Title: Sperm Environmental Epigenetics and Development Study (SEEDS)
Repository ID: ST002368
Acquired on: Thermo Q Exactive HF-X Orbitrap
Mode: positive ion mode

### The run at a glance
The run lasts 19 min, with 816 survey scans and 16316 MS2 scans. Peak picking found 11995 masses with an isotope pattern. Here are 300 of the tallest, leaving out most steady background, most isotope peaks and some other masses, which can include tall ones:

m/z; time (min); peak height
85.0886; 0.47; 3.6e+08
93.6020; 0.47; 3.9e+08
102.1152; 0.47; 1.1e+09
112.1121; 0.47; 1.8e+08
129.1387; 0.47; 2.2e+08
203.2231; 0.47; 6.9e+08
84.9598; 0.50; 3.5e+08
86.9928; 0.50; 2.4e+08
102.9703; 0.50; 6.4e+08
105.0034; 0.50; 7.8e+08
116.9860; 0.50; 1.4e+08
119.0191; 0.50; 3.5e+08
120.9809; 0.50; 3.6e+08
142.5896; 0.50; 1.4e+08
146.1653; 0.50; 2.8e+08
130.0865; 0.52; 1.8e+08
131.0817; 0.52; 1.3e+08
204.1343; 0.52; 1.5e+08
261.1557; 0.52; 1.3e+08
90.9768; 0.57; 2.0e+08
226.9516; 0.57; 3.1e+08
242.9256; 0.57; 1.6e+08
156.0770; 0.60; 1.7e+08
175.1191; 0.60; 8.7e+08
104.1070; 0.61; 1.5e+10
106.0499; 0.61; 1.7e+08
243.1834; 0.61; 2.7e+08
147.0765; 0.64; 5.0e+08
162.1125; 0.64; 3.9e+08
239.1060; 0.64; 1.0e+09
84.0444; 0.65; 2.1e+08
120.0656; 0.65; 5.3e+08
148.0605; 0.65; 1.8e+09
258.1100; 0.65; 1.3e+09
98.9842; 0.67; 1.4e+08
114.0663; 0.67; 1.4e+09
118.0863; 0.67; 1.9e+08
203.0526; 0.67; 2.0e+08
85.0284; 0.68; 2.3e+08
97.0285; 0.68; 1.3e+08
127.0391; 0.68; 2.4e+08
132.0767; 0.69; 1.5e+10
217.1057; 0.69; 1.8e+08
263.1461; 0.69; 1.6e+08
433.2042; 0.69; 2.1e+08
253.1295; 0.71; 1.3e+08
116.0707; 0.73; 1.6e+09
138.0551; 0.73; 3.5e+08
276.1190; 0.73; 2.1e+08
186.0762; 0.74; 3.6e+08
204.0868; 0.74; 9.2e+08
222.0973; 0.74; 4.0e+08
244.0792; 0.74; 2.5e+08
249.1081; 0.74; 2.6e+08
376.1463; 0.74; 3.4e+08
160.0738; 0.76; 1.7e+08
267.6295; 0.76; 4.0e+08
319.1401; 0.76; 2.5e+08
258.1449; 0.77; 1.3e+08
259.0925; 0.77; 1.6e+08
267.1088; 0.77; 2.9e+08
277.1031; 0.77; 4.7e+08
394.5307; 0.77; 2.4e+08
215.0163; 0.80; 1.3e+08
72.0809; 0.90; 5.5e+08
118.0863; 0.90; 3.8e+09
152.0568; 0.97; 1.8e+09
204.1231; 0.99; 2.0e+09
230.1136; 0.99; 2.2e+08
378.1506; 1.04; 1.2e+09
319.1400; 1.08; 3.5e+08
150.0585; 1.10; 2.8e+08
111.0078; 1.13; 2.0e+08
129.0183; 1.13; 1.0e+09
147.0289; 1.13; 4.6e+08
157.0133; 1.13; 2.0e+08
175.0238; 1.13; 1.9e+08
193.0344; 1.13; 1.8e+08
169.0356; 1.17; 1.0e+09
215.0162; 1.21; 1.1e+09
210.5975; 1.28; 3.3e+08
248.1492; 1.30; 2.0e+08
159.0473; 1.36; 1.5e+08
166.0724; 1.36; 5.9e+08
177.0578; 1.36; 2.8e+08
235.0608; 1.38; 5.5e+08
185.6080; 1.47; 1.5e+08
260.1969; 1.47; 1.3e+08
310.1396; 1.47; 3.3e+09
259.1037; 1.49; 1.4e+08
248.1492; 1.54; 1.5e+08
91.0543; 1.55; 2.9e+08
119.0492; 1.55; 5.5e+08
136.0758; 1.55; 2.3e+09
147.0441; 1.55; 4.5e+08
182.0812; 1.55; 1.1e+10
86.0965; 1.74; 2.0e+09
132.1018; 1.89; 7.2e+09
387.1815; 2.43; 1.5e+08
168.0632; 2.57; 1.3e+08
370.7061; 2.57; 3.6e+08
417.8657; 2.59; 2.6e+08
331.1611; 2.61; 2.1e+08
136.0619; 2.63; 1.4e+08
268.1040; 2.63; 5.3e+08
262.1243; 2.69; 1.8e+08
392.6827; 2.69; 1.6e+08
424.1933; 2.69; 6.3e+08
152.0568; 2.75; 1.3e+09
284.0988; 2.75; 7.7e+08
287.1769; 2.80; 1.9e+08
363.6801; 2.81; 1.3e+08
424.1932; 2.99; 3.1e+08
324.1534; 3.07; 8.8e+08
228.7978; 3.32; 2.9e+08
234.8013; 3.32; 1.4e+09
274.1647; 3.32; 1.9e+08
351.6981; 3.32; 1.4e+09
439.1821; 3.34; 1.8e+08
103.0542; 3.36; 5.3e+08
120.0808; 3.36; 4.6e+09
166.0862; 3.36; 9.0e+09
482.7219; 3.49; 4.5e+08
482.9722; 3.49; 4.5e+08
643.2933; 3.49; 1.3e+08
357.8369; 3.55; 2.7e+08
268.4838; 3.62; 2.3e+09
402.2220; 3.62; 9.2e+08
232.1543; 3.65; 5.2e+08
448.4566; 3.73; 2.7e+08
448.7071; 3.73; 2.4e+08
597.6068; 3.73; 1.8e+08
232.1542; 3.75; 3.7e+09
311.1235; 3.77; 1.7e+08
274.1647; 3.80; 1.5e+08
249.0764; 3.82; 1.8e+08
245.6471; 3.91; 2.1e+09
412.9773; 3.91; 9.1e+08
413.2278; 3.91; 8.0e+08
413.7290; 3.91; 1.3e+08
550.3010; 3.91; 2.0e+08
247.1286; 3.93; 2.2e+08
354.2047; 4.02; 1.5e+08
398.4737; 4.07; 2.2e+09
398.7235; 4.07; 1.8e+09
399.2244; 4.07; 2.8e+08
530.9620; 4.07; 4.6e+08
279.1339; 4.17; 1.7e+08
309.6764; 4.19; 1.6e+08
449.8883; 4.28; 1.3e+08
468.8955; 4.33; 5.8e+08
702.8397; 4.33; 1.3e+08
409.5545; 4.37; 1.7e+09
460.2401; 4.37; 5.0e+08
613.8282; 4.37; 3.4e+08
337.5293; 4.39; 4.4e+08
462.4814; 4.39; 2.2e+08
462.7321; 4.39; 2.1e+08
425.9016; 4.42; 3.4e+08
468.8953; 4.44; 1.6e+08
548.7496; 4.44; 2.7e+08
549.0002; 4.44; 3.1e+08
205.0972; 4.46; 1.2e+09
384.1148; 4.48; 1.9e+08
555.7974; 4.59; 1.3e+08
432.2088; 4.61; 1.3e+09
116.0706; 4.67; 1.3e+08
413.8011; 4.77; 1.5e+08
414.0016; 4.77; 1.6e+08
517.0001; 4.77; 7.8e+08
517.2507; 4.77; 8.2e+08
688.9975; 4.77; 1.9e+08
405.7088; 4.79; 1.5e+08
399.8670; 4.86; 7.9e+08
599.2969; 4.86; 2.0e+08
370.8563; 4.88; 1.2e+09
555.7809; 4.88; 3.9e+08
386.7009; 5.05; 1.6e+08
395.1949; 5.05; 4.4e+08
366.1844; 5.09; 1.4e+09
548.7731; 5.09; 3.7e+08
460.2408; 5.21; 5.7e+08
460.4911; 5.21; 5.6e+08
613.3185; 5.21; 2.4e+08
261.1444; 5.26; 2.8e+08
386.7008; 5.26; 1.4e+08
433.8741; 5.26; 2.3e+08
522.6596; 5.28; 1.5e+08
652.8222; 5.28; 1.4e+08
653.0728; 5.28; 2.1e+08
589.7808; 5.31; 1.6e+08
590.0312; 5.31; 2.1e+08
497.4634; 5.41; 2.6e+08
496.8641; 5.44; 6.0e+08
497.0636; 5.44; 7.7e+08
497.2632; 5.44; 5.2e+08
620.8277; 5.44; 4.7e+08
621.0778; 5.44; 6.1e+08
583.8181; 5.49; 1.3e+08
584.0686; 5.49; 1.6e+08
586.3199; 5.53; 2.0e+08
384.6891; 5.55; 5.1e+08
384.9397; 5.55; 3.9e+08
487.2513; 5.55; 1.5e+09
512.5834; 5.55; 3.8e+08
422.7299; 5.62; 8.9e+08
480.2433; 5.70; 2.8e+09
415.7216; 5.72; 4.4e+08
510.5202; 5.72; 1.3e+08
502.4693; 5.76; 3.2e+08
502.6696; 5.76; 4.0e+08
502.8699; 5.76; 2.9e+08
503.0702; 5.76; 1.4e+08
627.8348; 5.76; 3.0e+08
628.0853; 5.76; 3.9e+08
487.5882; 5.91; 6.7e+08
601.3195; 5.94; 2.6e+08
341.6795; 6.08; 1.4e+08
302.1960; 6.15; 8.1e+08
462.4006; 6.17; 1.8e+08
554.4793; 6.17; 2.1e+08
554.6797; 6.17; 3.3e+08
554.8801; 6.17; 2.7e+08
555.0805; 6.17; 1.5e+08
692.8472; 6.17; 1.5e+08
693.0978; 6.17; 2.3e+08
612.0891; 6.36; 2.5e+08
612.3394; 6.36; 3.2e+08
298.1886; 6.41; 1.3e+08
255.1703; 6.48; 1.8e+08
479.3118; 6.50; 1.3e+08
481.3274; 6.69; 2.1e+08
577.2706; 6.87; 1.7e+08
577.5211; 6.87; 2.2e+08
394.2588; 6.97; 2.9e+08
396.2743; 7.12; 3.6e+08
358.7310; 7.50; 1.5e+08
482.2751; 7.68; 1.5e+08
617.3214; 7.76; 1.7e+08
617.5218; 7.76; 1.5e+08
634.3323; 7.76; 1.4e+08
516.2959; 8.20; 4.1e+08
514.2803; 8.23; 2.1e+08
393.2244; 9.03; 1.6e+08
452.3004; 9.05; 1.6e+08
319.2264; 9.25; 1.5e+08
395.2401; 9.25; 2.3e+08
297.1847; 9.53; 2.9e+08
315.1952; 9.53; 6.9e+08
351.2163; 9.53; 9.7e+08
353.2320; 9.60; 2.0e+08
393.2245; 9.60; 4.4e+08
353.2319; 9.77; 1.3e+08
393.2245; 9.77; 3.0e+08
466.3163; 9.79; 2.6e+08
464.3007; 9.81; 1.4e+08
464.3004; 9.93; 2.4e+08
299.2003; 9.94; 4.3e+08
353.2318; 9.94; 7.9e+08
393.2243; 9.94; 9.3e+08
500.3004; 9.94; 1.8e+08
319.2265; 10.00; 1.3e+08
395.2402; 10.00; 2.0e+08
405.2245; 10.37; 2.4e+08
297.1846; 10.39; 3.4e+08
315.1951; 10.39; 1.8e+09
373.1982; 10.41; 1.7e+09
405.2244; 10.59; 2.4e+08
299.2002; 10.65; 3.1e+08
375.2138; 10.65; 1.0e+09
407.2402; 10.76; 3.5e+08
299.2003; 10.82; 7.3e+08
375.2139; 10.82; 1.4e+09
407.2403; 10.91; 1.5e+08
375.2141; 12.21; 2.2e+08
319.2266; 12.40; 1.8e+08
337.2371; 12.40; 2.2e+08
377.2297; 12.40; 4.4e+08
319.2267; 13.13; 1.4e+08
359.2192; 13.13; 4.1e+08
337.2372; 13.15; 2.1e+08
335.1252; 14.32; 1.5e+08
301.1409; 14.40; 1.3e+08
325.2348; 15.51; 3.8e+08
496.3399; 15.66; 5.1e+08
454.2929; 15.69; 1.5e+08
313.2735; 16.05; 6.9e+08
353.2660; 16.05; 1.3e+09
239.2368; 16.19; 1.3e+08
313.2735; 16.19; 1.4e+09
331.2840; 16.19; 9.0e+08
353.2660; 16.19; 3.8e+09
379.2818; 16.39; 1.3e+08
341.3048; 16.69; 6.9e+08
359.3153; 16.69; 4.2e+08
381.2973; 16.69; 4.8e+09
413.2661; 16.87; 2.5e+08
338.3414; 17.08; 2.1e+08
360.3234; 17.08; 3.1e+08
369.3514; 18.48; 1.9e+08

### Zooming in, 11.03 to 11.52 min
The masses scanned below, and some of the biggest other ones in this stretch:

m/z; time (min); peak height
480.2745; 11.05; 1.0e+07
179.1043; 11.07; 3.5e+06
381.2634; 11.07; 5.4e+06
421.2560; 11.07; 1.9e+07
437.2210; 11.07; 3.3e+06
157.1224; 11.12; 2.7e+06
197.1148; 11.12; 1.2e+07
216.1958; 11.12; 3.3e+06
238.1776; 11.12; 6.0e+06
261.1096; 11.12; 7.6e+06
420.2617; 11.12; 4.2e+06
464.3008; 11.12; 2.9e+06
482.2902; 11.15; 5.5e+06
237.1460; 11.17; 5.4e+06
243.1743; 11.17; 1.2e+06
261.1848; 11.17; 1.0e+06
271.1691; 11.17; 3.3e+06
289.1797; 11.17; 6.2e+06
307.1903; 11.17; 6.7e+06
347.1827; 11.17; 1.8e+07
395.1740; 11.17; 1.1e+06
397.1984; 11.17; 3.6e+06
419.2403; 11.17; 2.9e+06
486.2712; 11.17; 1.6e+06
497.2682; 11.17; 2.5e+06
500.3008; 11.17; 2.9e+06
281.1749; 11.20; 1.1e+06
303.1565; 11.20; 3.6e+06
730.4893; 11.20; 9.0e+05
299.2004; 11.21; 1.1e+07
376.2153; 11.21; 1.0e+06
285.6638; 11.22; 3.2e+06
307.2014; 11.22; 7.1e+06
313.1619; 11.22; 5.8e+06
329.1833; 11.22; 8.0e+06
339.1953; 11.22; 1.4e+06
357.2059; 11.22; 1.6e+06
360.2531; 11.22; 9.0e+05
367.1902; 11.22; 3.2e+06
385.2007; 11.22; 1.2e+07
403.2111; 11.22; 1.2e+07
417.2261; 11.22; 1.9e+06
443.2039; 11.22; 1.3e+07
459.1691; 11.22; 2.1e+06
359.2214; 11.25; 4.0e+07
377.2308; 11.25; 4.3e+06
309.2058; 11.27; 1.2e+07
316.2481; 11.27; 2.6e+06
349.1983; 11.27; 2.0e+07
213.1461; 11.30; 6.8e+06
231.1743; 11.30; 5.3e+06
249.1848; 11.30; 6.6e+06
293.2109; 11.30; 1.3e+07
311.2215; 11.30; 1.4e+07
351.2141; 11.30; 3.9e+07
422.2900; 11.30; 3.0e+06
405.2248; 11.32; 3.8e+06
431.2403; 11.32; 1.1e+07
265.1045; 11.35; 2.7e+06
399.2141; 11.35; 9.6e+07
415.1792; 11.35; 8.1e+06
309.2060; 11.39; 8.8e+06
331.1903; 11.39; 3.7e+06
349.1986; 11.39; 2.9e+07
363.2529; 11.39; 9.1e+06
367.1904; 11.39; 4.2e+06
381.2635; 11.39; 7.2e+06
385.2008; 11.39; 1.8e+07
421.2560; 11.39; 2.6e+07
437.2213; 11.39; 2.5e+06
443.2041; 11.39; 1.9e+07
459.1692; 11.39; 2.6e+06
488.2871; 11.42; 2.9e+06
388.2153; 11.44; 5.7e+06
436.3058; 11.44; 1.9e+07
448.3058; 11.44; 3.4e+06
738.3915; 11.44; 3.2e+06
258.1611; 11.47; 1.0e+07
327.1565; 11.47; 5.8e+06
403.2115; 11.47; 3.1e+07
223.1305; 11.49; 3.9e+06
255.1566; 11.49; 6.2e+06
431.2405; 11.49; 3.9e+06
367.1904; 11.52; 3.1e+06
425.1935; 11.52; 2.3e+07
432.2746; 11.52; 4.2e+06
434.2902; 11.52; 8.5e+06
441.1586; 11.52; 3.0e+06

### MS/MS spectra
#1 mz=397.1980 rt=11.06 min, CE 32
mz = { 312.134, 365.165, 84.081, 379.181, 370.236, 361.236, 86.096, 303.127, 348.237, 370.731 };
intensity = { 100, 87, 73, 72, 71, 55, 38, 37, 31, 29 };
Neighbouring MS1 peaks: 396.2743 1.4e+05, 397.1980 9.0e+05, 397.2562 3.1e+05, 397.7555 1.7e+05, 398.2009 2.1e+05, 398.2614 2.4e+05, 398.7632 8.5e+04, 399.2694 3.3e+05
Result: Fragments with one fitting formula: 86.096 C5H12N+, 84.081 C5H10N+. Commonly read as 86.096 (leucine or isoleucine immonium), 84.081 (lysine or pipecolate immonium), though other structures fit.

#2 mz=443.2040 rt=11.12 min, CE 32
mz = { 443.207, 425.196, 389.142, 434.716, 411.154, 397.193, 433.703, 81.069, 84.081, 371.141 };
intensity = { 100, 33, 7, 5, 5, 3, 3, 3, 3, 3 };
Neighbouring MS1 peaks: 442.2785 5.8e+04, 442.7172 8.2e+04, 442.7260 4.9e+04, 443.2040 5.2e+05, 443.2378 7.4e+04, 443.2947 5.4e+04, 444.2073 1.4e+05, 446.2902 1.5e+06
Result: Ion formula probably C23H32NaO7+.

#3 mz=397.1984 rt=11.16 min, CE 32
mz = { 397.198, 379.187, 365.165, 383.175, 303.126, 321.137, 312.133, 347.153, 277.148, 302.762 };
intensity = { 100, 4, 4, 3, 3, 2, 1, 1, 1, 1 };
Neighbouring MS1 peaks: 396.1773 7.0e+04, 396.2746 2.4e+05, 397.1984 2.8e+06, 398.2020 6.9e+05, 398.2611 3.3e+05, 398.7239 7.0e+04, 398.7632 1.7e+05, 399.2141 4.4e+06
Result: The ion is C22H30NaO5+. This scan alone may not settle the call.

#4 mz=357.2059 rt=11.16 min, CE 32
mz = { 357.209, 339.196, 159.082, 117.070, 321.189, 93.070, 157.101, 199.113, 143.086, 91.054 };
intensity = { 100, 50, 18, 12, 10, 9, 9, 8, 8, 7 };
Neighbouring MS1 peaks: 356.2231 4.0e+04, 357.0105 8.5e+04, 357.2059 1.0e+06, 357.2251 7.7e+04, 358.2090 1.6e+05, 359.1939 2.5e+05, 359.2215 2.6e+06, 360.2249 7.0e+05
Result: Neutral losses: H2O to 339.196. Fragments with one fitting formula: 157.101 C12H13+, 143.086 C11H11+, 117.070 C9H9+, 93.070 C7H9+, 91.054 C7H7+.

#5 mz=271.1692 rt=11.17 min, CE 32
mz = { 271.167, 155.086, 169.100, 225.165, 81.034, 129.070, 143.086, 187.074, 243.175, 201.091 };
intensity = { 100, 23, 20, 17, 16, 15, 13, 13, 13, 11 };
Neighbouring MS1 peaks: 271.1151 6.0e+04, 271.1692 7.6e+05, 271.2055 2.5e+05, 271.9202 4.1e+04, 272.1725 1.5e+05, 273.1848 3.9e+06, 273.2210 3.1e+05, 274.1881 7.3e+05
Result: Neutral losses: CO to 243.175, CH2O2 to 225.165. Fragments with one fitting formula: 155.086 C12H11+, 143.086 C11H11+, 129.070 C10H9+, 81.034 C5H5O+.

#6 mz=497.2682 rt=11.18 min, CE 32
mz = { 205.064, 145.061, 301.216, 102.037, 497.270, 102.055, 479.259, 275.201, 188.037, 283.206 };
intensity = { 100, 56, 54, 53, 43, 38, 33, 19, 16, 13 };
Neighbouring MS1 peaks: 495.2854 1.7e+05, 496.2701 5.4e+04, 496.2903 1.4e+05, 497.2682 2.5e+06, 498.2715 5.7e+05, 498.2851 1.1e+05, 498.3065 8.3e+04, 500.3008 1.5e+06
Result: The ion is C25H41N2O6S+. Estimated probability 0.94. Likely class: Carboxylic acids and derivatives.
Peaks: 497.270 = precursor | 479.259 = C25H39N2O5S+ (loss of H2O) | 301.216 = C20H29O2+ (loss of C5H12N2O4S) | 283.206 = C20H27O+ | 275.201 = C18H27O2+ | 188.037 = C7H10NO3S+ | 145.061 = C5H9N2O3+ | 102.055 = C4H8NO2+ | 102.037 = C4H8NS+

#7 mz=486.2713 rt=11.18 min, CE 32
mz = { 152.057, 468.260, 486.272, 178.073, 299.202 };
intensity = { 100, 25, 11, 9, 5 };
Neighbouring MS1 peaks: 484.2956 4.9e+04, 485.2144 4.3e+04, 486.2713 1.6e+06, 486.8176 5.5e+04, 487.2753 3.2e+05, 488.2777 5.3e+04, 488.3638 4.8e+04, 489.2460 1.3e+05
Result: Ion formula probably C25H36N5O5+. Estimated probability 0.66.
Peaks: 486.272 = precursor | 468.260 = C25H34N5O4+ (loss of H2O) | 178.073 = C7H8N5O+ | 152.057 = C5H6N5O+

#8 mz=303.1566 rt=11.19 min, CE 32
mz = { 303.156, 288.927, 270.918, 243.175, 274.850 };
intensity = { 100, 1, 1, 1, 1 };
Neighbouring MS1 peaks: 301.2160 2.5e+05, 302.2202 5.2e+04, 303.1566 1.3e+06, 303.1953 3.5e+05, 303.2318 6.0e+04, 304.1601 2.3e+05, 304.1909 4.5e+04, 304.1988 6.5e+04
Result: The ion is C16H24NaO4+. This scan alone may not settle the call.

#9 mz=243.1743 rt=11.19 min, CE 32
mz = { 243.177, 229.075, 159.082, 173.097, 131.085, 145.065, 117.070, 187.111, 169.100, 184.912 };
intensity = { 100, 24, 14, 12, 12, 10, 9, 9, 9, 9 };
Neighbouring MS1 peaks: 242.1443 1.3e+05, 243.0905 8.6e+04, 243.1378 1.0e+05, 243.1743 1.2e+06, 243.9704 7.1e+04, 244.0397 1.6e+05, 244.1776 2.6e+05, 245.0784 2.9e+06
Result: Neutral losses: C4H8 to 187.111. Fragments with one fitting formula: 131.085 C10H11+, 117.070 C9H9+.

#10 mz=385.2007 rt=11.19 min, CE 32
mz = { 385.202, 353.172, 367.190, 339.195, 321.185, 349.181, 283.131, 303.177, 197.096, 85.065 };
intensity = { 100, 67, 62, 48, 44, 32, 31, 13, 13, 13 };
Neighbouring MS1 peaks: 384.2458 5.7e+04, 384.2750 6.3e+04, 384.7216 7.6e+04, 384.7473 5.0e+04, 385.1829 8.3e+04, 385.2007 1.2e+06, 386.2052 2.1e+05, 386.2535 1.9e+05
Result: The ion is C23H29O5+. Estimated probability 0.99.
Peaks: 385.202 = precursor | 367.190 = C23H27O4+ (loss of H2O) | 349.181 = C23H25O3+ (loss of 2 H2O) | 339.195 = C22H27O3+ (loss of CH2O2) | 321.185 = C22H25O2+ (loss of CH2O2 + H2O) | 197.096 = C14H13O+ (loss of C9H16O4) | 85.065 = C5H9O+

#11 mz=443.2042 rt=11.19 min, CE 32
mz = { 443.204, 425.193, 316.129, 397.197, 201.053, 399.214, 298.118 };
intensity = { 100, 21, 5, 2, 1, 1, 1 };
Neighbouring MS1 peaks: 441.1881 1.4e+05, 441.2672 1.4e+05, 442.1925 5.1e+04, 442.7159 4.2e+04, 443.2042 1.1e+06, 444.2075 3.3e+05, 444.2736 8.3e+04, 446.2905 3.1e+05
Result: Ion formula probably C23H32NaO7+. Estimated probability 0.76.
Peaks: 443.204 = precursor | 425.193 = C23H30NaO6+ (loss of H2O) | 399.214 = C22H32NaO5+ (loss of CO2) | 316.129 = C16H21NaO5+• | 201.053 = C10H10NaO3+
Candidates for C23H32O7 [M+Na]+, with the chance of each: 0.10 O=C(O)C1(CCCCCc2cc(O)c(CCCCC3(C(=O)O)CC3)c(O)c2O)CC1 | 0.10 O=C(O)C1(CCCCCc2c(O)cc(CCCCC3(C(=O)O)CC3)c(O)c2O)CC1 | 0.09 O=C(O)C1(CCCCCc2c(O)c(O)cc(CCCCC3(C(=O)O)CC3)c2O)CC1 | 0.09 O=C(O)C1(CCCCCc2c(O)c(O)cc(O)c2CCCCC2(C(=O)O)CC2)CC1 | 0.08 O=C(O)C1(CCCCCc2c(CCCCC3(C(=O)O)CC3)cc(O)c(O)c2O)CC1 | 0.54 other

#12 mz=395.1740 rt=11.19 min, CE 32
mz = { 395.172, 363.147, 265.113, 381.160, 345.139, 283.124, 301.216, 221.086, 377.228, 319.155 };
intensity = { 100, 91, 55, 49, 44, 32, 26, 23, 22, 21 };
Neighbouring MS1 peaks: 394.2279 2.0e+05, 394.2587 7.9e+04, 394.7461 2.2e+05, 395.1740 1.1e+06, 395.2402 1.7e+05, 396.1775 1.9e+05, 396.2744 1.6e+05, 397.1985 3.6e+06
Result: Neutral losses: CH4O to 363.147.

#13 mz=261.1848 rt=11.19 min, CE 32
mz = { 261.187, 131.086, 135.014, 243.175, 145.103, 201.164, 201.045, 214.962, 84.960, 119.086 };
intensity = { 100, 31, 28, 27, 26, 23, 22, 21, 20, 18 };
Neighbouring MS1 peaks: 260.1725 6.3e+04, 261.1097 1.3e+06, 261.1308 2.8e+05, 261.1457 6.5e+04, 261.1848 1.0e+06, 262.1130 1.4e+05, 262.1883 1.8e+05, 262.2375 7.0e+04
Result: The ion is C17H25O2+. The spectrum may be mixed.

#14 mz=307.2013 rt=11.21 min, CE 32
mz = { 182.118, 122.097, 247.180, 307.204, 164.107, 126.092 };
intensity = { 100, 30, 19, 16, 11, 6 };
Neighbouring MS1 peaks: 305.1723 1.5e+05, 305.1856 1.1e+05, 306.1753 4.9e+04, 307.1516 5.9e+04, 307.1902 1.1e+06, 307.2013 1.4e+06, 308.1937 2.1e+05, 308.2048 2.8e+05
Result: Ion formula probably C17H27N2O3+. Estimated probability 0.51.
Peaks: 307.204 = precursor | 247.180 = C15H23N2O+ (loss of C2H4O2) | 182.118 = C10H16NO2+ (loss of C7H11NO) | 164.107 = C10H14NO+ (loss of C7H13NO2) | 126.092 = C7H12NO+ (loss of C10H15NO2) | 122.097 = C8H12N+ (loss of C9H15NO3)

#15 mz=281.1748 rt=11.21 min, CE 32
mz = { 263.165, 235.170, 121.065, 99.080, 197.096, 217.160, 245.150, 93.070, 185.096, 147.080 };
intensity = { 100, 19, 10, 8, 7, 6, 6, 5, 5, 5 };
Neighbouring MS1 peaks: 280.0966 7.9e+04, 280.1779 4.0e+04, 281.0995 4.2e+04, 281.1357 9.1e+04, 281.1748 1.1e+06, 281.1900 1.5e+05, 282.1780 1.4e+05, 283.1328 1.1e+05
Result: Likely formula C16H24O4 ([M+H]+, ion C16H25O4+). Estimated probability 0.92.
Peaks: 263.165 = C16H23O3+ (loss of H2O) | 235.170 = C15H23O2+ (loss of CH2O2) | 217.160 = C15H21O+ (loss of CH2O2 + H2O) | 197.096 = C14H13O+ | 185.096 = C13H13O+ | 147.080 = C10H11O+ (loss of C6H14O3) | 121.065 = C8H9O+ (loss of C8H16O3) | 99.080 = C6H11O+ (loss of C10H14O3) | 93.070 = C7H9+ (loss of C9H16O4)

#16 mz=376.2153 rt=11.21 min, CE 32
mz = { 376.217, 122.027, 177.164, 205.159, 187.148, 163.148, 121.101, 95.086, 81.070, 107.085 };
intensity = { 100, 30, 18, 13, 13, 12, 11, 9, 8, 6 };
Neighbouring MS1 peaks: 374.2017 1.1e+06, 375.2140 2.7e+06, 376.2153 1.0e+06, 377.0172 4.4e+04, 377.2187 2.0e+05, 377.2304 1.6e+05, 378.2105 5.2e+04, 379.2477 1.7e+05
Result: Ion formula probably C18H34NO5S+. Estimated probability 0.80.
Peaks: 376.217 = precursor | 205.159 = C14H21O+ | 187.148 = C14H19+ | 177.164 = C13H21+ (loss of C5H13NO5S) | 163.148 = C12H19+ | 122.027 = C3H8NO2S+ | 121.101 = C9H13+ | 107.085 = C8H11+ | 95.086 = C7H11+ | 81.070 = C6H9+

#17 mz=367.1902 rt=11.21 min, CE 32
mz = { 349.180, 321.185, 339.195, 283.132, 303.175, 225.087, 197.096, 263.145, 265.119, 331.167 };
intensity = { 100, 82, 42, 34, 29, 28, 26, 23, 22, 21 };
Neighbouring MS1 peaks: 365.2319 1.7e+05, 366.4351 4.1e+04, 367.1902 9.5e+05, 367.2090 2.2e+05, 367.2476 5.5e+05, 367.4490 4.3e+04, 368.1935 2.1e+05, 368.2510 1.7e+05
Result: Elutes with scan 10, which has this ion among its fragments, so it may be a piece broken off in the ion source. Without that clue: Neutral losses: H2O to 349.180, CO to 339.195, CH2O2 to 321.185, CH2O2 + H2O to 303.175.

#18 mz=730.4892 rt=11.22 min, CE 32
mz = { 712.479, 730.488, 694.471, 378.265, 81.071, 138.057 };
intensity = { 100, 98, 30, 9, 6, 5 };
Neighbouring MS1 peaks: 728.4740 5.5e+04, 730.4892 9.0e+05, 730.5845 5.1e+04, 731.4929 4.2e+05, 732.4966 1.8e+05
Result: Neutral losses: H2O to 712.479, 2 H2O to 694.471.

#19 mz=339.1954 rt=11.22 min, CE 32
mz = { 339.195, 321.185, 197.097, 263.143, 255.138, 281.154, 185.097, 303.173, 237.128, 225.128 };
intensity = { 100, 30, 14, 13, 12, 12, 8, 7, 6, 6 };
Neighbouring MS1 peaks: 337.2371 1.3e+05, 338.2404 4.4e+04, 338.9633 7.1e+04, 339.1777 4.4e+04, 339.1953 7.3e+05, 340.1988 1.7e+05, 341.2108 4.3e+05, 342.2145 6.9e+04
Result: Elutes with scan 10, which has this ion among its fragments, so it may be a piece formed before the scan. From this scan alone: The ion is C22H27O3+. Estimated probability 0.99.
Peaks: 339.195 = precursor | 321.185 = C22H25O2+ (loss of H2O) | 303.173 = C22H23O+ (loss of 2 H2O) | 281.154 = C19H21O2+ (loss of C3H6O) | 263.143 = C19H19O+ (loss of C3H8O2) | 255.138 = C17H19O2+ (loss of C5H8O) | 237.128 = C17H17O+ (loss of C5H10O2) | 225.128 = C16H17O+ (loss of C6H10O2) | 197.097 = C14H13O+ (loss of C8H14O2)

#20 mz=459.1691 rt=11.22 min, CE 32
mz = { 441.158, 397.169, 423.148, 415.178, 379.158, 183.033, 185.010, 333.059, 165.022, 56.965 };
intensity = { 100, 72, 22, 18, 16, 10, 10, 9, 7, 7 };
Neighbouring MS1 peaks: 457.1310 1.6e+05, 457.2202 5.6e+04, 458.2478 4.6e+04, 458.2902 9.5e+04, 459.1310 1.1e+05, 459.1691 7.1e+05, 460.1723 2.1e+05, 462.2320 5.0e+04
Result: Neutral losses: H2O to 441.158, 2 H2O to 423.148. Ranked ion formulas (unconfirmed): C22H27N4O5S+ 0.25.

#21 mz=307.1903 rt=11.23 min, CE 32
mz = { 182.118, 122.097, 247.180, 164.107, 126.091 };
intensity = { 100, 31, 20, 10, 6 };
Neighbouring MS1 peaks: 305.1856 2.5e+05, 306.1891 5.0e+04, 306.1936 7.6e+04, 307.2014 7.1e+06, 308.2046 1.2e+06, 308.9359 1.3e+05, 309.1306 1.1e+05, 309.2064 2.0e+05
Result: The ion is C18H27O4+. This scan alone may not settle the call. Much of the strong signal is not assigned to this ion. The spectrum may be mixed.

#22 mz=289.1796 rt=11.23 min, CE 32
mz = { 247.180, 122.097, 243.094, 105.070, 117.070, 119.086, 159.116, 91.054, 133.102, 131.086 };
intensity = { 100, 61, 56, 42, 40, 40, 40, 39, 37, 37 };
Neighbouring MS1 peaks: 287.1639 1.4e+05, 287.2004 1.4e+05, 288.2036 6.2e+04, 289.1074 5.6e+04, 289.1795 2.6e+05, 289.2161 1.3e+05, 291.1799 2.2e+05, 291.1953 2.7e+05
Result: The ion is C18H25O3+. Estimated probability 0.94.
Peaks: 159.116 = C12H15+ (loss of C6H10O3) | 133.102 = C10H13+ (loss of C8H12O3) | 131.086 = C10H11+ (loss of C8H14O3) | 119.086 = C9H11+ (loss of C9H14O3) | 117.070 = C9H9+ (loss of C9H16O3) | 105.070 = C8H9+ (loss of C10H16O3) | 91.054 = C7H7+ (loss of C11H18O3)

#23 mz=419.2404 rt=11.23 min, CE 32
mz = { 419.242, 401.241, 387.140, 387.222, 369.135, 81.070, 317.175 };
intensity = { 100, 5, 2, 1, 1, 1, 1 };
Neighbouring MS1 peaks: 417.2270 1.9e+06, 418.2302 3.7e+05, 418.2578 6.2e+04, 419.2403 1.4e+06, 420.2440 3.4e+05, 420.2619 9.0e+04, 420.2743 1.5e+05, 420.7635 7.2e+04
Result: Ion formula probably C22H36NaO6+. This scan alone may not settle the call.

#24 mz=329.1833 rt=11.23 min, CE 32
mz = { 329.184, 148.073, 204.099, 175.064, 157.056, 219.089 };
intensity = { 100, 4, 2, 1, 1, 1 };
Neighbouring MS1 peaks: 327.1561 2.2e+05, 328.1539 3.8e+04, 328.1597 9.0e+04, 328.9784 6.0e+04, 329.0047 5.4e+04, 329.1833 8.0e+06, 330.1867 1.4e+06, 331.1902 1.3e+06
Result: Ion formula probably C17H26N2NaO3+. Estimated probability 0.80.
Peaks: 329.184 = precursor | 219.089 = C12H13NO3+• | 204.099 = C10H15NNaO2+ (loss of C7H11NO) | 148.073 = C7H11NNaO+ (loss of C10H15NO2)
Candidates for C17H26N2O3 [M+Na]+, with the chance of each: 0.14 8-[[4-(dimethylamino)benzoyl]amino]octanoic acid, CN(C)c1ccc(C(=O)NCCCCCCCC(=O)O)cc1 | 0.86 other

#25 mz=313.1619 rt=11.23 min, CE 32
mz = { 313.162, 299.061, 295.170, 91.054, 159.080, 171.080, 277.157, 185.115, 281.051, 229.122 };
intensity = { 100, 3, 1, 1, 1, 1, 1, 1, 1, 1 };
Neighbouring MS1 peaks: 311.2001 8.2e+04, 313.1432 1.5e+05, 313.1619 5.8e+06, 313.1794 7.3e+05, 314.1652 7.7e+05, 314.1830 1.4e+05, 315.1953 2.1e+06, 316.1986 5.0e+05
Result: Fragments with one fitting formula: 91.054 C7H7+. Commonly read as 91.054 (benzyl or tropylium), though other structures fit.

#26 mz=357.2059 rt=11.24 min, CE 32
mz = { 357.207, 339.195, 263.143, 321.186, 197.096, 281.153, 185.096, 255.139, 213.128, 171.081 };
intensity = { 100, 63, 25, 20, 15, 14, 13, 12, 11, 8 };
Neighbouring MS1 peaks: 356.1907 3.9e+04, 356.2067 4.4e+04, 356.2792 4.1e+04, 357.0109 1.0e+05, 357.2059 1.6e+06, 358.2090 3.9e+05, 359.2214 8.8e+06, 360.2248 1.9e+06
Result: The ion is C22H29O4+. Estimated probability 0.99.
Peaks: 357.207 = precursor | 339.195 = C22H27O3+ (loss of H2O) | 321.186 = C22H25O2+ (loss of 2 H2O) | 281.153 = C19H21O2+ (loss of C3H8O2) | 263.143 = C19H19O+ | 255.139 = C17H19O2+ (loss of C5H10O2) | 213.128 = C15H17O+ (loss of C7H12O3) | 197.096 = C14H13O+ (loss of C8H16O3) | 185.096 = C13H13O+ (loss of C9H16O3) | 171.081 = C12H11O+ (loss of C10H18O3)

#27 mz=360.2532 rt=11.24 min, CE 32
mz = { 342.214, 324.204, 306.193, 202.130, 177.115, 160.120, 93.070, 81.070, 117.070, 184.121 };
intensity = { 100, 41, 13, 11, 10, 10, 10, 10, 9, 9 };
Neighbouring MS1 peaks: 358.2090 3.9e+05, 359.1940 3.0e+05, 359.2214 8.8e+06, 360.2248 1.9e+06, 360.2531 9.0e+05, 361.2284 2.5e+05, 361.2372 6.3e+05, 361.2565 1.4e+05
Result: Ion formula probably C22H34NO3+. This scan alone may not settle the call. Much of the strong signal is not assigned to this ion. The spectrum may be mixed.

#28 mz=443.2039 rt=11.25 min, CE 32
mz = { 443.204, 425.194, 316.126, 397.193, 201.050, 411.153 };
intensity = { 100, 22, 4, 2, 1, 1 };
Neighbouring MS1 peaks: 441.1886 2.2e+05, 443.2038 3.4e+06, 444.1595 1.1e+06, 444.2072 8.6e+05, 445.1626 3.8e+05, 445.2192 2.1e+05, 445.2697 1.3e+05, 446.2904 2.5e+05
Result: Neutral losses: H2O to 425.194. Ranked ion formulas (unconfirmed): C20H31N2O9+ 0.11.

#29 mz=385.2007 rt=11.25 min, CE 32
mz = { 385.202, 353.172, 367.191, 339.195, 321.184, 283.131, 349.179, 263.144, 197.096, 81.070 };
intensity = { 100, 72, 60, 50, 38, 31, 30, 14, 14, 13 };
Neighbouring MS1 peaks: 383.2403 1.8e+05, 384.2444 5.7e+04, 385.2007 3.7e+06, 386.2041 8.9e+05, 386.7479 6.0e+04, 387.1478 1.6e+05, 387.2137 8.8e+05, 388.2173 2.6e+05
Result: The ion is C23H29O5+. Estimated probability 0.99.
Peaks: 385.202 = precursor | 367.191 = C23H27O4+ (loss of H2O) | 349.179 = C23H25O3+ (loss of 2 H2O) | 339.195 = C22H27O3+ (loss of CH2O2) | 321.184 = C22H25O2+ (loss of CH2O2 + H2O) | 263.144 = C19H19O+ (loss of C4H10O4) | 197.096 = C14H13O+ (loss of C9H16O4) | 81.070 = C6H9+

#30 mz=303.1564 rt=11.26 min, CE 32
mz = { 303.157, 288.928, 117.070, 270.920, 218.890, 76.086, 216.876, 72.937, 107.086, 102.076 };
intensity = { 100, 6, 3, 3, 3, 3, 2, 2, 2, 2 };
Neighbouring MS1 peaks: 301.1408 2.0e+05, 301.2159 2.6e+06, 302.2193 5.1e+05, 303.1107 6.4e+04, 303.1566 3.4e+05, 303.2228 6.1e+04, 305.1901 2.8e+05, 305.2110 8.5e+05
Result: Appears at about the same time as scan 15, and the two masses fit one molecule, C16H24O4, as [M+H]+ there and [M+Na]+ here. So this ion is probably C16H24NaO4+.

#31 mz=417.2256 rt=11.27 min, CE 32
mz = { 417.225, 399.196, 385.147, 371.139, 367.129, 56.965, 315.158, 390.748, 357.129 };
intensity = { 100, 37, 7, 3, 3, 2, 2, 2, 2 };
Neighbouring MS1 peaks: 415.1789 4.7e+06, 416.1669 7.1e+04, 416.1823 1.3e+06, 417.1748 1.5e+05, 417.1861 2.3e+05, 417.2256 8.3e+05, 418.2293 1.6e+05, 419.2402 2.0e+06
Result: Ion formula probably C22H34NaO6+. This scan alone may not settle the call.

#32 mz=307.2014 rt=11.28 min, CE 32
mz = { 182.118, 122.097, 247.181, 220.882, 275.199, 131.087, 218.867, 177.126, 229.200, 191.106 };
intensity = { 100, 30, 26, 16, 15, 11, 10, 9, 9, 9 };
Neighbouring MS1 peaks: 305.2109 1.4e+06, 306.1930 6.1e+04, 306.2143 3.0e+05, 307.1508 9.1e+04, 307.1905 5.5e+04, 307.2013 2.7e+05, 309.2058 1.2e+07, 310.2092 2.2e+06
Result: Ion formula probably C17H27N2O3+. Estimated probability 0.76.
Peaks: 247.181 = C15H23N2O+ (loss of C2H4O2) | 191.106 = C12H15O2+ (loss of C5H12N2O) | 182.118 = C10H16NO2+ (loss of C7H11NO) | 122.097 = C8H12N+ (loss of C9H15NO3)

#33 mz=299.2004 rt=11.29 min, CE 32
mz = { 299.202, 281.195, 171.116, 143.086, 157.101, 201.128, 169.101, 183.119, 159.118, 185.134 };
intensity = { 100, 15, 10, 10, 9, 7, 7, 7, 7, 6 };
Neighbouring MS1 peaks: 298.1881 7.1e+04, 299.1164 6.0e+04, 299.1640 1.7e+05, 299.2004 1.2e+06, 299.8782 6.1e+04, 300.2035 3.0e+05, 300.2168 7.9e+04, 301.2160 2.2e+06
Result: The ion is C20H27O2+. Estimated probability 1.00.
Peaks: 299.202 = precursor | 201.128 = C14H17O+ (loss of C6H10O) | 171.116 = C13H15+ (loss of C7H12O2) | 169.101 = C13H13+ (loss of C7H14O2) | 157.101 = C12H13+ (loss of C8H14O2) | 143.086 = C11H11+ (loss of C9H16O2)
Candidates for C20H30O4 [M+H-2H2O]+, with the chance of each: 0.12 Prostaglandin J2, CCCCCC(O)C=CC1C(=O)C=CC1CC=CCCCC(=O)O | 0.88 other

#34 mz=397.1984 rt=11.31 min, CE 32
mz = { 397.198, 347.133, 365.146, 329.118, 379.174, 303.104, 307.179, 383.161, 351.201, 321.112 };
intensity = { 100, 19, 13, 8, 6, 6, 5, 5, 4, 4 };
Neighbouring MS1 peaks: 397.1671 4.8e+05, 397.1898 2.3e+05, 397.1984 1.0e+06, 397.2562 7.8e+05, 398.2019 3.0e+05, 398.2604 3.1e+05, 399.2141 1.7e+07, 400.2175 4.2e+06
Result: The ion is C22H30NaO5+. This scan alone may not settle the call. The spectrum may be mixed.

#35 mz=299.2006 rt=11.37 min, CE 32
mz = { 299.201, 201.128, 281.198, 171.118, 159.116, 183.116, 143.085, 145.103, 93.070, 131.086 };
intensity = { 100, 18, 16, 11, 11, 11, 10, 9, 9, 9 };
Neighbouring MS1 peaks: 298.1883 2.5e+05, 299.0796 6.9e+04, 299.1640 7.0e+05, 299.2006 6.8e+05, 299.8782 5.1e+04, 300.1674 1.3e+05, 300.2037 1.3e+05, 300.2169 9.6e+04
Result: The ion is C20H27O2+. Estimated probability 1.00.
Peaks: 299.201 = precursor | 201.128 = C14H17O+ (loss of C6H10O) | 183.116 = C14H15+ (loss of C6H12O2) | 171.118 = C13H15+ (loss of C7H12O2) | 143.085 = C11H11+ (loss of C9H16O2) | 131.086 = C10H11+ (loss of C10H16O2) | 93.070 = C7H9+
Candidates for C20H30O4 [M+H-2H2O]+, with the chance of each: 0.12 Prostaglandin J2, CCCCCC(O)C=CC1C(=O)C=CC1CC=CCCCC(=O)O | 0.88 other

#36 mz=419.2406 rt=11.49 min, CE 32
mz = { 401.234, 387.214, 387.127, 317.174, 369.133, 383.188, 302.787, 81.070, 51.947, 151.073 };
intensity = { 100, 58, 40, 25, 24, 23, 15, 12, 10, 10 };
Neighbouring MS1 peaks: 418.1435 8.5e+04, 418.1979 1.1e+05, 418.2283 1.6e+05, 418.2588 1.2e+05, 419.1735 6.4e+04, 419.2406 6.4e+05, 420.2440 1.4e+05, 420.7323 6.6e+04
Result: Neutral losses: CH4O to 387.214. Fragments with one fitting formula: 81.070 C6H9+.

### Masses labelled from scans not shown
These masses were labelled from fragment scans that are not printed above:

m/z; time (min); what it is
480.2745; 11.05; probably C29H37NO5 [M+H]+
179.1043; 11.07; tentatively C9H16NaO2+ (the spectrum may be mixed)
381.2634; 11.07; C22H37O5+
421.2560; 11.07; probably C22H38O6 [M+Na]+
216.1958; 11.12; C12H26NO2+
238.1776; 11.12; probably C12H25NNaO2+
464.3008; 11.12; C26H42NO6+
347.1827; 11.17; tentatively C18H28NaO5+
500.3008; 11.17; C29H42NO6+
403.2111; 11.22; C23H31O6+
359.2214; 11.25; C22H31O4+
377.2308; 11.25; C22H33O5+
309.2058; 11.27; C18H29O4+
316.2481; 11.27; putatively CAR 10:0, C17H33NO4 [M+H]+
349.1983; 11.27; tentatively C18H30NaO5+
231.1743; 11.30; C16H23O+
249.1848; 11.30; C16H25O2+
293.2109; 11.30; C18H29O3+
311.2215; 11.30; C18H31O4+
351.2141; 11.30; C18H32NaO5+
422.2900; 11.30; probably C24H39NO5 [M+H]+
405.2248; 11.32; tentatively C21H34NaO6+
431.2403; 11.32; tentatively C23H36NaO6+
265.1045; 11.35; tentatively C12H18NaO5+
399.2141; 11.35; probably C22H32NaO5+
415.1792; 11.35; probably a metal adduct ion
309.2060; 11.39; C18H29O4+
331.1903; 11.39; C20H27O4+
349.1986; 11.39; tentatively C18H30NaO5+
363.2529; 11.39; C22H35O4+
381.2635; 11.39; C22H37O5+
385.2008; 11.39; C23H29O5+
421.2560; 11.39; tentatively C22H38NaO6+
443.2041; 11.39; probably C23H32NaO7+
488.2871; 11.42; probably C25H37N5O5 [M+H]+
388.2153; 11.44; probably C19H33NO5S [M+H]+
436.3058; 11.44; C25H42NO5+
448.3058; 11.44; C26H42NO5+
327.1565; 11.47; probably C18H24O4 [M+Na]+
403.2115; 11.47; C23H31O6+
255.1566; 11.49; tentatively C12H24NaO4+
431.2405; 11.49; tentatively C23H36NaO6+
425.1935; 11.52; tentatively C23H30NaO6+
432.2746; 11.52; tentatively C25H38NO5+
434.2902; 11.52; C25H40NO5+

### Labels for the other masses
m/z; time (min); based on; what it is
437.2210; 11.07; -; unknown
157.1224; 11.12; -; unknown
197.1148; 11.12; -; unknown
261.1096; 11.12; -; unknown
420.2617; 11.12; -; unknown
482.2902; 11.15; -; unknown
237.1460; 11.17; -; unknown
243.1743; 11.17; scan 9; unknown
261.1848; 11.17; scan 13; probably C17H25O2+ (the spectrum may be mixed)
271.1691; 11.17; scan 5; unknown
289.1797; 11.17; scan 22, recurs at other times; C18H25O3+ (perhaps background, or a peak's tail)
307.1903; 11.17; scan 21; probably C18H27O4+ (the spectrum may be mixed)
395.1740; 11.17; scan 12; unknown
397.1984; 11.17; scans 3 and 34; probably C22H30NaO5+
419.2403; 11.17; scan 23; tentatively C22H36NaO6+
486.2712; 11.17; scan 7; tentatively C25H36N5O5+
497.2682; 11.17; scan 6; C25H41N2O6S+
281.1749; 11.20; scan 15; probably C16H24O4 [M+H]+
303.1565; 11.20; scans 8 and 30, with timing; probably [M+Na]+ of the molecule that gives 281.1749 (C16H24O4)
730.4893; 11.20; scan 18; unknown
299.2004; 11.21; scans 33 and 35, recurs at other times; C20H27O2+ (perhaps background, or a peak's tail)
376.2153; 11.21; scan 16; tentatively C18H34NO5S+
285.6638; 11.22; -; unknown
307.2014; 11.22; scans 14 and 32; tentatively C17H27N2O3+
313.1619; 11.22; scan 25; unknown
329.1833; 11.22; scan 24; tentatively C17H26N2NaO3+
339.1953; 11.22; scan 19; C22H27O3+
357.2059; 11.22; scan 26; C22H29O4+
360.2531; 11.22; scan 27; tentatively C22H34NO3+ (the spectrum may be mixed)
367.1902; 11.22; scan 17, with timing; probably [M+H-2H2O]+ of the molecule that gives 403.2111 (C23H30O6)
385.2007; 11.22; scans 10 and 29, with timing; probably [M+H-H2O]+ of the molecule that gives 403.2111 (C23H30O6)
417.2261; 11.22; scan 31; tentatively C22H34NaO6+
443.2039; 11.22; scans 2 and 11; tentatively C23H32NaO7+
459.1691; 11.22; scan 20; unknown
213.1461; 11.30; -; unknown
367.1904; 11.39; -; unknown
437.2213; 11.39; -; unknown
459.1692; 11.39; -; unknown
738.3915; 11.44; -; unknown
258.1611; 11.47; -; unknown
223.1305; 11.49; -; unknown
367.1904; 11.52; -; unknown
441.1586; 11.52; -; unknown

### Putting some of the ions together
- At 11.20 min, 2 masses probably come from one molecule, C16H24O4: 281.1749 [M+H]+ and 303.1565 [M+Na]+.
- At 11.22 min, 3 masses probably come from one molecule, C23H30O6: 403.2111 [M+H]+, 385.2007 [M+H-H2O]+ and 367.1902 [M+H-2H2O]+.